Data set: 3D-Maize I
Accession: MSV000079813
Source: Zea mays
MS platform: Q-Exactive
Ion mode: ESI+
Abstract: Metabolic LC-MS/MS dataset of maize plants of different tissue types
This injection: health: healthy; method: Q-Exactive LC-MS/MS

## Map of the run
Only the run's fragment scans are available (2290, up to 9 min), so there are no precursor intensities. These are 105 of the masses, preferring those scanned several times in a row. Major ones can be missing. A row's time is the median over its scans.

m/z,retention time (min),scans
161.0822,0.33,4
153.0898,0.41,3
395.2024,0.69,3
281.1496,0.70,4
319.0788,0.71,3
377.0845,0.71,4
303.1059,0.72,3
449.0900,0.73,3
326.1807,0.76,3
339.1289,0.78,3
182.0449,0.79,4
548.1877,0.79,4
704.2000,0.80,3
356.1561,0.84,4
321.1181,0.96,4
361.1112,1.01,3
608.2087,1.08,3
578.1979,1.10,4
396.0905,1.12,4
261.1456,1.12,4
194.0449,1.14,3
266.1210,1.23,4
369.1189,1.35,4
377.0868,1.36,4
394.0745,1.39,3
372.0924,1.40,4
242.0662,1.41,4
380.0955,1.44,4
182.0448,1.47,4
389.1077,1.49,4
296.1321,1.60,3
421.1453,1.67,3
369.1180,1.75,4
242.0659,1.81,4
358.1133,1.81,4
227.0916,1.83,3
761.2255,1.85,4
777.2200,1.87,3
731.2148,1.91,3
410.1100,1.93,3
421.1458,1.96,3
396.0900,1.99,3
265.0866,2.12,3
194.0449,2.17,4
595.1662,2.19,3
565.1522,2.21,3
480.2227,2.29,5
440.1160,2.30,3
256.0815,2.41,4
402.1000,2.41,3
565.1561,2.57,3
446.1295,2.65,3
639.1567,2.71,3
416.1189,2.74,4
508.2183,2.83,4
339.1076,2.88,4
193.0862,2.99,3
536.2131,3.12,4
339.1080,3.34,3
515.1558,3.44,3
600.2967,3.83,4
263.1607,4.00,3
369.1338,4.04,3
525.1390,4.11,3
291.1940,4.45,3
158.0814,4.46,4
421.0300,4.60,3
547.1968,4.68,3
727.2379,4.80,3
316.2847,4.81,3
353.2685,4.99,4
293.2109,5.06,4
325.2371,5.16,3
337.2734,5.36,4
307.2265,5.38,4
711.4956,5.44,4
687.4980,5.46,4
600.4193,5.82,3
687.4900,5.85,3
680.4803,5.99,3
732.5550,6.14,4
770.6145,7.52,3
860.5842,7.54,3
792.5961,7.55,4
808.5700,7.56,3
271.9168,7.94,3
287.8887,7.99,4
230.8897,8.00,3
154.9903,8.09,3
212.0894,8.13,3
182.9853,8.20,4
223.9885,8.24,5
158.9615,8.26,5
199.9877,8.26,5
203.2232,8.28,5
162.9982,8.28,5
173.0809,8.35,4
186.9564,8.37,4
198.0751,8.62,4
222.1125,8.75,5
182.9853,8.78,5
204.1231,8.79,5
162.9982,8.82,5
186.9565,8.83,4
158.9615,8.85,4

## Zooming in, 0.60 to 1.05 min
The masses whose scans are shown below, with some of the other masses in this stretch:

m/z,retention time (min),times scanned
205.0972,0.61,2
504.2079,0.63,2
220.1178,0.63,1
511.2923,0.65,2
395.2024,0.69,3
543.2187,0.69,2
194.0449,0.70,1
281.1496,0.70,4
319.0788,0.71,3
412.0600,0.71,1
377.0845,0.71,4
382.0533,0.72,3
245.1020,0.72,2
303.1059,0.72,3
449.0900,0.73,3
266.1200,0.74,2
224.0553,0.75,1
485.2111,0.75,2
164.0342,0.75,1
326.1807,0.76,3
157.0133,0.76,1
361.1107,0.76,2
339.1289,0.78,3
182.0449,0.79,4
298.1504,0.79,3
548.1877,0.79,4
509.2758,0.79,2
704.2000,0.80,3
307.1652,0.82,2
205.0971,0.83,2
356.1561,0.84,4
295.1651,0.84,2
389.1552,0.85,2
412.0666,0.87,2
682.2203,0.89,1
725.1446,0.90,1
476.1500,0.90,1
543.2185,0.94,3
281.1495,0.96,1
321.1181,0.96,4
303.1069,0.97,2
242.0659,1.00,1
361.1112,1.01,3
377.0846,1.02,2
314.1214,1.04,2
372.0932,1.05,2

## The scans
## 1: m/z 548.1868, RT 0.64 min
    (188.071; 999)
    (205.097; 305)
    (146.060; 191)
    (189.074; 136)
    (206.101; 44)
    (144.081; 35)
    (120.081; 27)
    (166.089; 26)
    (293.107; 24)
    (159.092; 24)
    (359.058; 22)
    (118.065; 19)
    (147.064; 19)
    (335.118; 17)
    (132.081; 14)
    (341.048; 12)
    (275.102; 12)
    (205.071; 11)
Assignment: Formula: undetermined. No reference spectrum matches.

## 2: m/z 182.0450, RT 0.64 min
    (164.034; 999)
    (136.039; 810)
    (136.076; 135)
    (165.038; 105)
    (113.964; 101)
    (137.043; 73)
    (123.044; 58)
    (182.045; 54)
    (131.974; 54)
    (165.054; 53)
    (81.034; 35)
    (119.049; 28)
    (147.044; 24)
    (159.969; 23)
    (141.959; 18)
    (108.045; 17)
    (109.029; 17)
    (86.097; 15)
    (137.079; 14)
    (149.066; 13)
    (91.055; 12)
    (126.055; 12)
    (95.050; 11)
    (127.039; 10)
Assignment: [M+H]+ of C8H7NO4, probably DIBOA, O=C1C(O)Oc2ccccc2N1O.
Ranked candidates for C8H7NO4 [M+H]+: DIBOA, O=C1C(O)Oc2ccccc2N1O, p=0.75 | O=C1Nc2ccc(O)cc2OC1O, p=0.04 | not listed, p=0.21
Peak formulas, by exact mass: 182.045 = C8H8NO4+ (precursor) | 164.034 = C8H6NO3+ | 136.039 = C7H6NO2+ | 123.044 = C7H7O2+

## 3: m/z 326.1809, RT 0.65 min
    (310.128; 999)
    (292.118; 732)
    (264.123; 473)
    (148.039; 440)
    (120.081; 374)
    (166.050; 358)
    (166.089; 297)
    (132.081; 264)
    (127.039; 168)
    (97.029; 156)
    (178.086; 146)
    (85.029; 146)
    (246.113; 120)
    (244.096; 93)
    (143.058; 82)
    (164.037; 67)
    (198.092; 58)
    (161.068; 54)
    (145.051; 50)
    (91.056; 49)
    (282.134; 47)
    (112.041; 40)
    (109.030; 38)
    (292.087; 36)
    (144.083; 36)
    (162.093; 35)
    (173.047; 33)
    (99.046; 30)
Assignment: Tentative composition C13H28NO8+. The call may need more than this one scan.

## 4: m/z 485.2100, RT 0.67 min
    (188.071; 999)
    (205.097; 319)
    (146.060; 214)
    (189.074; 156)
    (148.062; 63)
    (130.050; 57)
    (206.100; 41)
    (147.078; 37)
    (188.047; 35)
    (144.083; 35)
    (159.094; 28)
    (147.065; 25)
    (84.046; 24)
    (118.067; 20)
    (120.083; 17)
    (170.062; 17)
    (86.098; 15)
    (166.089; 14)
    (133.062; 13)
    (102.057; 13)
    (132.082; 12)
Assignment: Tentative composition C20H34N2NaO10+. This ion alone may not settle the call.
Peak formulas, by exact mass: 205.097 = C11H13N2O2+ | 188.071 = C11H10NO2+ | 146.060 = C9H8NO+ | 130.050 = C5H8NO3+

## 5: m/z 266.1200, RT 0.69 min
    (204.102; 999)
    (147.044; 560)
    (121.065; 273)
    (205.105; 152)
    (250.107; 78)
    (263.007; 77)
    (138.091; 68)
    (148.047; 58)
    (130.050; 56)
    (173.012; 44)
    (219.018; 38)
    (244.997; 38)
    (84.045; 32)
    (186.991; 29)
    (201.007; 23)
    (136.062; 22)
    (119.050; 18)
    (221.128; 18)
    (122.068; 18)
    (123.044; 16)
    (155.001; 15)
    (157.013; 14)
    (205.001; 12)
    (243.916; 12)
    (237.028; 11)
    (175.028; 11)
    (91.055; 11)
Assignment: Likely formula C14H20NO2S ([M]+, ion C14H20NO2S+).
Ranked candidates for C14H20NO2S [M]+: C[S+](C)CCCNC(=O)C=Cc1ccc(O)cc1 (in silico), p=0.24 | not listed, p=0.76
Peak formulas, by exact mass: 204.102 = C12H14NO2+ | 147.044 = C9H7O2+ | 138.091 = C8H12NO+ | 121.065 = C8H9O+

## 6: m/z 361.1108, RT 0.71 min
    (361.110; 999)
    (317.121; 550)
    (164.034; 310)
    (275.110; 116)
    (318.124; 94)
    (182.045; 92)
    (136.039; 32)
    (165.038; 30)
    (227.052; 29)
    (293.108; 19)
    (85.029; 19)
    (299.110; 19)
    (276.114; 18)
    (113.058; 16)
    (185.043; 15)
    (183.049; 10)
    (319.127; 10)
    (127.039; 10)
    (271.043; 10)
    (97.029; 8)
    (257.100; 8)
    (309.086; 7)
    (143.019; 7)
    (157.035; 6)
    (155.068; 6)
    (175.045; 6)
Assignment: Likely formula C13H22O10 ([M+Na]+, ion C13H22NaO10+).
Ranked candidates for C13H22O10 [M+Na]+: CC(O)C(C)OC1OC(COC(=O)CC(=O)O)C(O)C(O)C1O (in silico), p=0.14 | not listed, p=0.86
Peak formulas, by exact mass: 361.110 = C13H22NaO10+ (precursor) | 317.121 = C12H22NaO8+ | 275.110 = C10H20NaO7+ | 227.052 = C8H12NaO6+

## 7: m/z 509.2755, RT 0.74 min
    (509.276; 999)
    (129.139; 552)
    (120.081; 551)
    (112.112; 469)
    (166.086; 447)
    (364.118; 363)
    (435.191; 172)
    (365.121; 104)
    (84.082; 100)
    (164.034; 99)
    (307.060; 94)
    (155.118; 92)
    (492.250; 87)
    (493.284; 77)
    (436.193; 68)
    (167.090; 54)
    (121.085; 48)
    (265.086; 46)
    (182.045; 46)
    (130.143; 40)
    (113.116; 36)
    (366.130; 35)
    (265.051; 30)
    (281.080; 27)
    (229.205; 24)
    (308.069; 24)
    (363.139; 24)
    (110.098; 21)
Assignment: Likely formula C28H36N4O5 ([M+H]+, ion C28H37N4O5+). A better scan would help confirm this.
Peak formulas, by exact mass: 509.276 = C28H37N4O5+ (precursor) | 492.250 = C28H34N3O5+ | 435.191 = C25H27N2O5+ | 307.060 = C18H11O5+ | 265.086 = C17H13O3+ | 182.045 = C8H8NO4+ | 166.086 = C9H12NO2+ | 164.034 = C8H6NO3+ | 155.118 = C8H15N2O+ | 129.139 = C7H17N2+ | 120.081 = C8H10N+ | 112.112 = C7H14N+

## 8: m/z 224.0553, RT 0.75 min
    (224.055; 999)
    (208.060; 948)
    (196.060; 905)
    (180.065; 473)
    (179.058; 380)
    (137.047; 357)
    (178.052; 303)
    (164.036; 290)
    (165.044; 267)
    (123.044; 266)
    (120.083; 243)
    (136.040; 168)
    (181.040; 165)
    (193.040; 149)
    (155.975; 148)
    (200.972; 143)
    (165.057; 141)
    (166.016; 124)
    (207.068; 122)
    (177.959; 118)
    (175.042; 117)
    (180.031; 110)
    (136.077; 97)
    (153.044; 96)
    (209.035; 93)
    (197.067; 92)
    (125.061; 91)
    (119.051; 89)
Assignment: Tentative composition C10H10NO5+.

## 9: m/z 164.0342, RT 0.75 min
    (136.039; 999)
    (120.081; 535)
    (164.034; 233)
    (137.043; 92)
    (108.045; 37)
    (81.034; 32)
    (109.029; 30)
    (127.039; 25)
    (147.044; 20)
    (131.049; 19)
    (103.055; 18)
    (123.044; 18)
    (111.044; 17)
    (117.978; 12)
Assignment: Elutes with scan 2, and the two masses fit one molecule, C8H7NO4, as [M+H]+ there and [M+H-H2O]+ here. So this ion is probably C8H6NO3+.
Peak formulas, by exact mass: 164.034 = C8H6NO3+ (precursor) | 136.039 = C7H6NO2+

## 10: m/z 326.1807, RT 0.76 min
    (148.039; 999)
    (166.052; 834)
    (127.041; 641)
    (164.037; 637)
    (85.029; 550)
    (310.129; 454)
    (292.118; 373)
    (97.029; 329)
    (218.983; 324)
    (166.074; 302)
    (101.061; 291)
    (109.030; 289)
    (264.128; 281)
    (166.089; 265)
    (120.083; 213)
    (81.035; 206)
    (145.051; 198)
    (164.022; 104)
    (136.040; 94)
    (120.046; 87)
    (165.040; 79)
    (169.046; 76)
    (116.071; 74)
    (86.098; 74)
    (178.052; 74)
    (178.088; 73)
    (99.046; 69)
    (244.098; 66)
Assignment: Tentative composition C13H28NO8+. The call may need more than this one scan. Some main peaks are unassigned, so the spectrum may be mixed.

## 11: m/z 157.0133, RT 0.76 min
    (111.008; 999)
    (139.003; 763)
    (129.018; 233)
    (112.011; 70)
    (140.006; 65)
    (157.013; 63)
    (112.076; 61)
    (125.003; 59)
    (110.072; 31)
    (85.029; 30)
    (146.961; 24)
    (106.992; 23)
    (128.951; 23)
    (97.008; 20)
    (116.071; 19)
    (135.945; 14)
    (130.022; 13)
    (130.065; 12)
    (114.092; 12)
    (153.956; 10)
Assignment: [M+H-H2O]+ of C6H6O6; a weak lead is Aconitic acid, O=C(O)C=C(CC(=O)O)C(=O)O or something close to it.
Peak formulas, by exact mass: 157.013 = C6H5O5+ (precursor) | 129.018 = C5H5O4+ | 111.008 = C5H3O3+

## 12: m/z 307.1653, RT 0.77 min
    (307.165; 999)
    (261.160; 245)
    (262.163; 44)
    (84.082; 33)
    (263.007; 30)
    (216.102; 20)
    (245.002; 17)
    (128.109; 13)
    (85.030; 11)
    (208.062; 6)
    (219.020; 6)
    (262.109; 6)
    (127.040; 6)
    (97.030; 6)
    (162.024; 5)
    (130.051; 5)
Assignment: Likely formula C16H22N2O4 ([M+H]+, ion C16H23N2O4+). A better scan would help confirm this.
Peak formulas, by exact mass: 307.165 = C16H23N2O4+ (precursor) | 261.160 = C15H21N2O2+ | 216.102 = C13H14NO2+

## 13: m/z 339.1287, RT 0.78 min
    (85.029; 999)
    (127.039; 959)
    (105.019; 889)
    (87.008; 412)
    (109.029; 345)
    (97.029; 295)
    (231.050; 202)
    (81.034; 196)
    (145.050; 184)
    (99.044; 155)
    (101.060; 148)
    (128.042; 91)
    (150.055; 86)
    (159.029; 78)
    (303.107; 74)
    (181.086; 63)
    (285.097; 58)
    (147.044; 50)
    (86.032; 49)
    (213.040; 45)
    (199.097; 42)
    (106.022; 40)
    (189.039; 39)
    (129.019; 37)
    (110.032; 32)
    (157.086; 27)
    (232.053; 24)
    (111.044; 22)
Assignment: Elutes with scan 6, and the two masses fit one molecule, C13H22O10, as [M+Na]+ there and [M+H]+ here. So this ion is probably C13H23O10+.
Peak formulas, by exact mass: 303.107 = C13H19O8+ | 285.097 = C13H17O7+ | 199.097 = C10H15O4+ | 181.086 = C10H13O3+ | 159.029 = C6H7O5+ | 147.044 = C9H7O2+ | 145.050 = C6H9O4+ | 127.039 = C6H7O3+ | 109.029 = C6H5O2+ | 105.019 = C3H5O4+ | 101.060 = C5H9O2+ | 99.044 = C5H7O2+ | 97.029 = C5H5O2+ | 87.008 = C3H3O3+ | 85.029 = C4H5O2+ | 81.034 = C5H5O+

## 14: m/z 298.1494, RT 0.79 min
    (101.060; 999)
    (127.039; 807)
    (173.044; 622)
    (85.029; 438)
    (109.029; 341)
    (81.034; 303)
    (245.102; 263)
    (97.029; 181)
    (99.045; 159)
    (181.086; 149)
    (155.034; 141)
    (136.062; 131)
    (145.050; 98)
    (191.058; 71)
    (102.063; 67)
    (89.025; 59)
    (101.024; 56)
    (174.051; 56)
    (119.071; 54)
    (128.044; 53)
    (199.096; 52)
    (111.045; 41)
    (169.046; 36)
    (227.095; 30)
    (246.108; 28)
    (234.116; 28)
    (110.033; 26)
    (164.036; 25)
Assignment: Likely formula C11H20O8 ([M+NH4]+, ion C11H24NO8+).
Peak formulas, by exact mass: 245.102 = C11H17O6+ | 199.096 = C10H15O4+ | 181.086 = C10H13O3+ | 155.034 = C7H7O4+ | 145.050 = C6H9O4+ | 127.039 = C6H7O3+ | 119.071 = C5H11O3+ | 111.045 = C6H7O2+ | 109.029 = C6H5O2+ | 101.060 = C5H9O2+ | 101.024 = C4H5O3+ | 99.045 = C5H7O2+ | 97.029 = C5H5O2+ | 85.029 = C4H5O2+ | 81.034 = C5H5O+

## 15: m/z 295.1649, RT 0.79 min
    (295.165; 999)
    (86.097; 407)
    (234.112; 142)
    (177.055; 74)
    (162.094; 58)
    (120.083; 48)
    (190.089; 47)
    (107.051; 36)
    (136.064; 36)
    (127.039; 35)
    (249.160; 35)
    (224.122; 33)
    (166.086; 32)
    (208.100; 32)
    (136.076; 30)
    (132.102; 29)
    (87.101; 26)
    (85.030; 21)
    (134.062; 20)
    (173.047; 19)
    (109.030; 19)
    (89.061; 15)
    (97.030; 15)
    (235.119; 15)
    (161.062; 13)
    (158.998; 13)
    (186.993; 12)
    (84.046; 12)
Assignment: Ion formula C15H23N2O4+; adduct and structure open.
Ranked candidates for C15H22N2O4 [M+H]+: COc1cc(C=CC(=O)NCCC[N+](C)(C)[O-])ccc1O (in silico), p=0.10 | not listed, p=0.90
Peak formulas, by exact mass: 295.165 = C15H23N2O4+ (precursor) | 249.160 = C14H21N2O2+ | 234.112 = C13H16NO3+ | 177.055 = C10H9O3+ | 166.086 = C9H12NO2+ | 136.076 = C8H10NO+ | 132.102 = C6H14NO2+ | 127.039 = C6H7O3+ | 86.097 = C5H12N+

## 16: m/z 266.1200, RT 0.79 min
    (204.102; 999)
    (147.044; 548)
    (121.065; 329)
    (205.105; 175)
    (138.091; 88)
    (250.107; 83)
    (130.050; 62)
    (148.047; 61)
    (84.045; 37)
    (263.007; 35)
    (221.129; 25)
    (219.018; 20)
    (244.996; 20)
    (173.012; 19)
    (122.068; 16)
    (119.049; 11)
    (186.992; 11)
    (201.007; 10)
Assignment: Likely formula C14H20NO2S ([M]+, ion C14H20NO2S+).
Ranked candidates for C14H20NO2S [M]+: C[S+](C)CCCNC(=O)C=Cc1ccc(O)cc1 (in silico), p=0.24 | not listed, p=0.76
Peak formulas, by exact mass: 204.102 = C12H14NO2+ | 147.044 = C9H7O2+ | 138.091 = C8H12NO+ | 121.065 = C8H9O+

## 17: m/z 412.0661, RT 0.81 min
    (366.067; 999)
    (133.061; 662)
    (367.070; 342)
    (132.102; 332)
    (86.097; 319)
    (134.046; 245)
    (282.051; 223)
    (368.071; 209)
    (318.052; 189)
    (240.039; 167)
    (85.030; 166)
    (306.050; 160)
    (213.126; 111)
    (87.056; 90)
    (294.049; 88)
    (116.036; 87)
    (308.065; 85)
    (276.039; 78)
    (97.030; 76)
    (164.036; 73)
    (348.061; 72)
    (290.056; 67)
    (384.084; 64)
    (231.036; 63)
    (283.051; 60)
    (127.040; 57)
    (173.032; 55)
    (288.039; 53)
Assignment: Small ions: 134.046 C5H4N5+, 132.102 C6H14NO2+, 86.097 C5H12N+. Formula: undetermined. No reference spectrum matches.

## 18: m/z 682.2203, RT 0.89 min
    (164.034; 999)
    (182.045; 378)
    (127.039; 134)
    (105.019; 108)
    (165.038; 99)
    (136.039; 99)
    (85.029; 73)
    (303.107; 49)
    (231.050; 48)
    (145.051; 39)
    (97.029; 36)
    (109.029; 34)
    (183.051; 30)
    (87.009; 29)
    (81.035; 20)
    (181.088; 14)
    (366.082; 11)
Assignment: Small ions: 127.039 C6H7O3+, 105.019 C3H5O4+, 85.029 C4H5O2+. Formula: undetermined. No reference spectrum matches.

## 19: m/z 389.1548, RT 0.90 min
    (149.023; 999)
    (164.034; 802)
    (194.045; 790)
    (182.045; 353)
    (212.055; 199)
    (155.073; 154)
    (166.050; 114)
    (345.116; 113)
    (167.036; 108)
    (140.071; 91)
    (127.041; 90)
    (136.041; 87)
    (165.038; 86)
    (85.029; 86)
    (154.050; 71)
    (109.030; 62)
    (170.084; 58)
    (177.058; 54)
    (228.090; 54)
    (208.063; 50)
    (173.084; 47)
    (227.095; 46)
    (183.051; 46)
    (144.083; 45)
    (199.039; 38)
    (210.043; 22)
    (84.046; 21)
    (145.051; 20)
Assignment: Small ions: 154.050 C7H8NO3+, 85.029 C4H5O2+. Formula: undetermined. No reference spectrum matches.

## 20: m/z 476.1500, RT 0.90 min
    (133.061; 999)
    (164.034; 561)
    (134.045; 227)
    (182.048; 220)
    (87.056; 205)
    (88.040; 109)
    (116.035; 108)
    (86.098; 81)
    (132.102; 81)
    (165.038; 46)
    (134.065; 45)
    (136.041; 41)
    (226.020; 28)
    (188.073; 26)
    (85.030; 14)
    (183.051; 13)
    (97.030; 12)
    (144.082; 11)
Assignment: Tentative composition C24H28Cl2N3O3+.
Peak formulas, by exact mass: 182.048 = C8H9ClN3+ | 164.034 = C8H6NO3+ | 133.061 = C4H9N2O3+ | 132.102 = C6H14NO2+ | 116.035 = C4H6NO3+ | 88.040 = C3H6NO2+ | 87.056 = C3H7N2O+

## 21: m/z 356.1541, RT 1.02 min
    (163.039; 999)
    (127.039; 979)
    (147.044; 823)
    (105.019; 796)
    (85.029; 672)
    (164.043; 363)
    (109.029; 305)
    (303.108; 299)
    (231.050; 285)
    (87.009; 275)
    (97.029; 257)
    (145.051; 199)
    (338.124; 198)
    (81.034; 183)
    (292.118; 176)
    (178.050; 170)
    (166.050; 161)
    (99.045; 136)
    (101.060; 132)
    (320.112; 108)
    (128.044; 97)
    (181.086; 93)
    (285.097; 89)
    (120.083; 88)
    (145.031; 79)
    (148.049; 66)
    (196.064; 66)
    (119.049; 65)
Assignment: This mass peaks at the same time as that of scan 6, and the two masses fit one molecule, C13H22O10, as [M+Na]+ there and [M+NH4]+ here. That would make the ion C13H26NO10+.
Peak formulas, by exact mass: 320.112 = C13H20O9+• | 303.108 = C13H19O8+ | 285.097 = C13H17O7+ | 181.086 = C10H13O3+ | 178.050 = C9H8NO3+ | 166.050 = C8H8NO3+ | 163.039 = C9H7O3+ | 147.044 = C9H7O2+ | 127.039 = C6H7O3+ | 119.049 = C8H7O+ | 109.029 = C6H5O2+ | 105.019 = C3H5O4+ | 101.060 = C5H9O2+ | 99.045 = C5H7O2+ | 97.029 = C5H5O2+ | 85.029 = C4H5O2+ | 81.034 = C5H5O+

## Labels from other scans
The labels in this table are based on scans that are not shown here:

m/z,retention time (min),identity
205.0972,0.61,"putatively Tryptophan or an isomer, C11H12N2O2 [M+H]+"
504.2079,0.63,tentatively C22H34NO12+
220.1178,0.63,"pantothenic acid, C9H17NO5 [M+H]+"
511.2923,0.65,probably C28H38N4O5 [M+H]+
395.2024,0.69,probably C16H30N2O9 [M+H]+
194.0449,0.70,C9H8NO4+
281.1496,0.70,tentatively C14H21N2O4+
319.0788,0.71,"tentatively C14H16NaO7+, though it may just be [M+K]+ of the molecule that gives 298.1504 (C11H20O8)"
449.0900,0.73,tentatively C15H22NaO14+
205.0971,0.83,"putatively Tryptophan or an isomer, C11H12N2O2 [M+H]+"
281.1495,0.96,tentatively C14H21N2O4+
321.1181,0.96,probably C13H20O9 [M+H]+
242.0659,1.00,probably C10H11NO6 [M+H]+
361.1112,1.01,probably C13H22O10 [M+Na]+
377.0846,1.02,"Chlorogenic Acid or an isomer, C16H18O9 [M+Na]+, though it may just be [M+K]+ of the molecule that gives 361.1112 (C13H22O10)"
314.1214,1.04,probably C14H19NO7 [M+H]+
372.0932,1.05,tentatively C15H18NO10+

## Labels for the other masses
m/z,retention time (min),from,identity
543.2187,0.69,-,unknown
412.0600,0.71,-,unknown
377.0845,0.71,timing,probably [M+K]+ of the molecule that gives 339.1289 (C13H22O10)
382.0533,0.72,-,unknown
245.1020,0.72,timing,probably [M+H-2H2O]+ of the molecule that gives 298.1504 (C11H20O8)
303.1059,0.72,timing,probably [M+Na]+ of the molecule that gives 298.1504 (C11H20O8)
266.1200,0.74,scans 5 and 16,probably C14H20NO2S [M]+
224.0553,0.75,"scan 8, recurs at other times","tentatively C10H10NO5+ (perhaps background, or a peak's tail)"
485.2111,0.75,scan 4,tentatively C20H34N2NaO10+
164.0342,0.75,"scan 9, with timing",probably [M+H-H2O]+ of the molecule that gives 182.0449 (likely DIBOA)
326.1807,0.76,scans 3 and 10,tentatively C13H28NO8+
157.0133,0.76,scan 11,"tentatively Aconitic acid or an isomer, C6H6O6 [M+H-H2O]+"
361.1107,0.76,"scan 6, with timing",probably [M+Na]+ of the molecule that gives 339.1289 (C13H22O10)
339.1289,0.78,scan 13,probably C13H22O10 [M+H]+
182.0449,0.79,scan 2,"likely DIBOA, C8H7NO4 [M+H]+"
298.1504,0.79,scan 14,probably C11H20O8 [M+NH4]+
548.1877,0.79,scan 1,unknown
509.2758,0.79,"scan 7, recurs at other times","probably C28H36N4O5 [M+H]+ (perhaps background, or a peak's tail)"
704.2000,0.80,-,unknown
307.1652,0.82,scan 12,probably C16H22N2O4 [M+H]+
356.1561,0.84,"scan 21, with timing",probably [M+NH4]+ of the molecule that gives 339.1289 (C13H22O10)
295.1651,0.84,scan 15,C15H23N2O4+
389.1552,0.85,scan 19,unknown
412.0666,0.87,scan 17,unknown
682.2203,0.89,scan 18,unknown
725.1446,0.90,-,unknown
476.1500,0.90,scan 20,tentatively C24H28Cl2N3O3+
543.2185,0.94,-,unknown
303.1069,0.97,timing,probably [M+H-H2O]+ of the molecule that gives 321.1181 (C13H20O9)

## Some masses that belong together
- At 0.78 min, 4 masses probably come from one molecule, C13H22O10: 339.1289 [M+H]+, 361.1107 [M+Na]+, 356.1561 [M+NH4]+ and 377.0845 [M+K]+.
- At 0.79 min, 2 masses probably come from one molecule, likely DIBOA (C8H7NO4): 182.0449 [M+H]+ and 164.0342 [M+H-H2O]+.
- At 0.79 min, 3 masses probably come from one molecule, C11H20O8: 298.1504 [M+NH4]+, 303.1059 [M+Na]+ and 245.1020 [M+H-2H2O]+.
- At 0.96 min, 2 masses probably come from one molecule, C13H20O9: 321.1181 [M+H]+ and 303.1069 [M+H-H2O]+.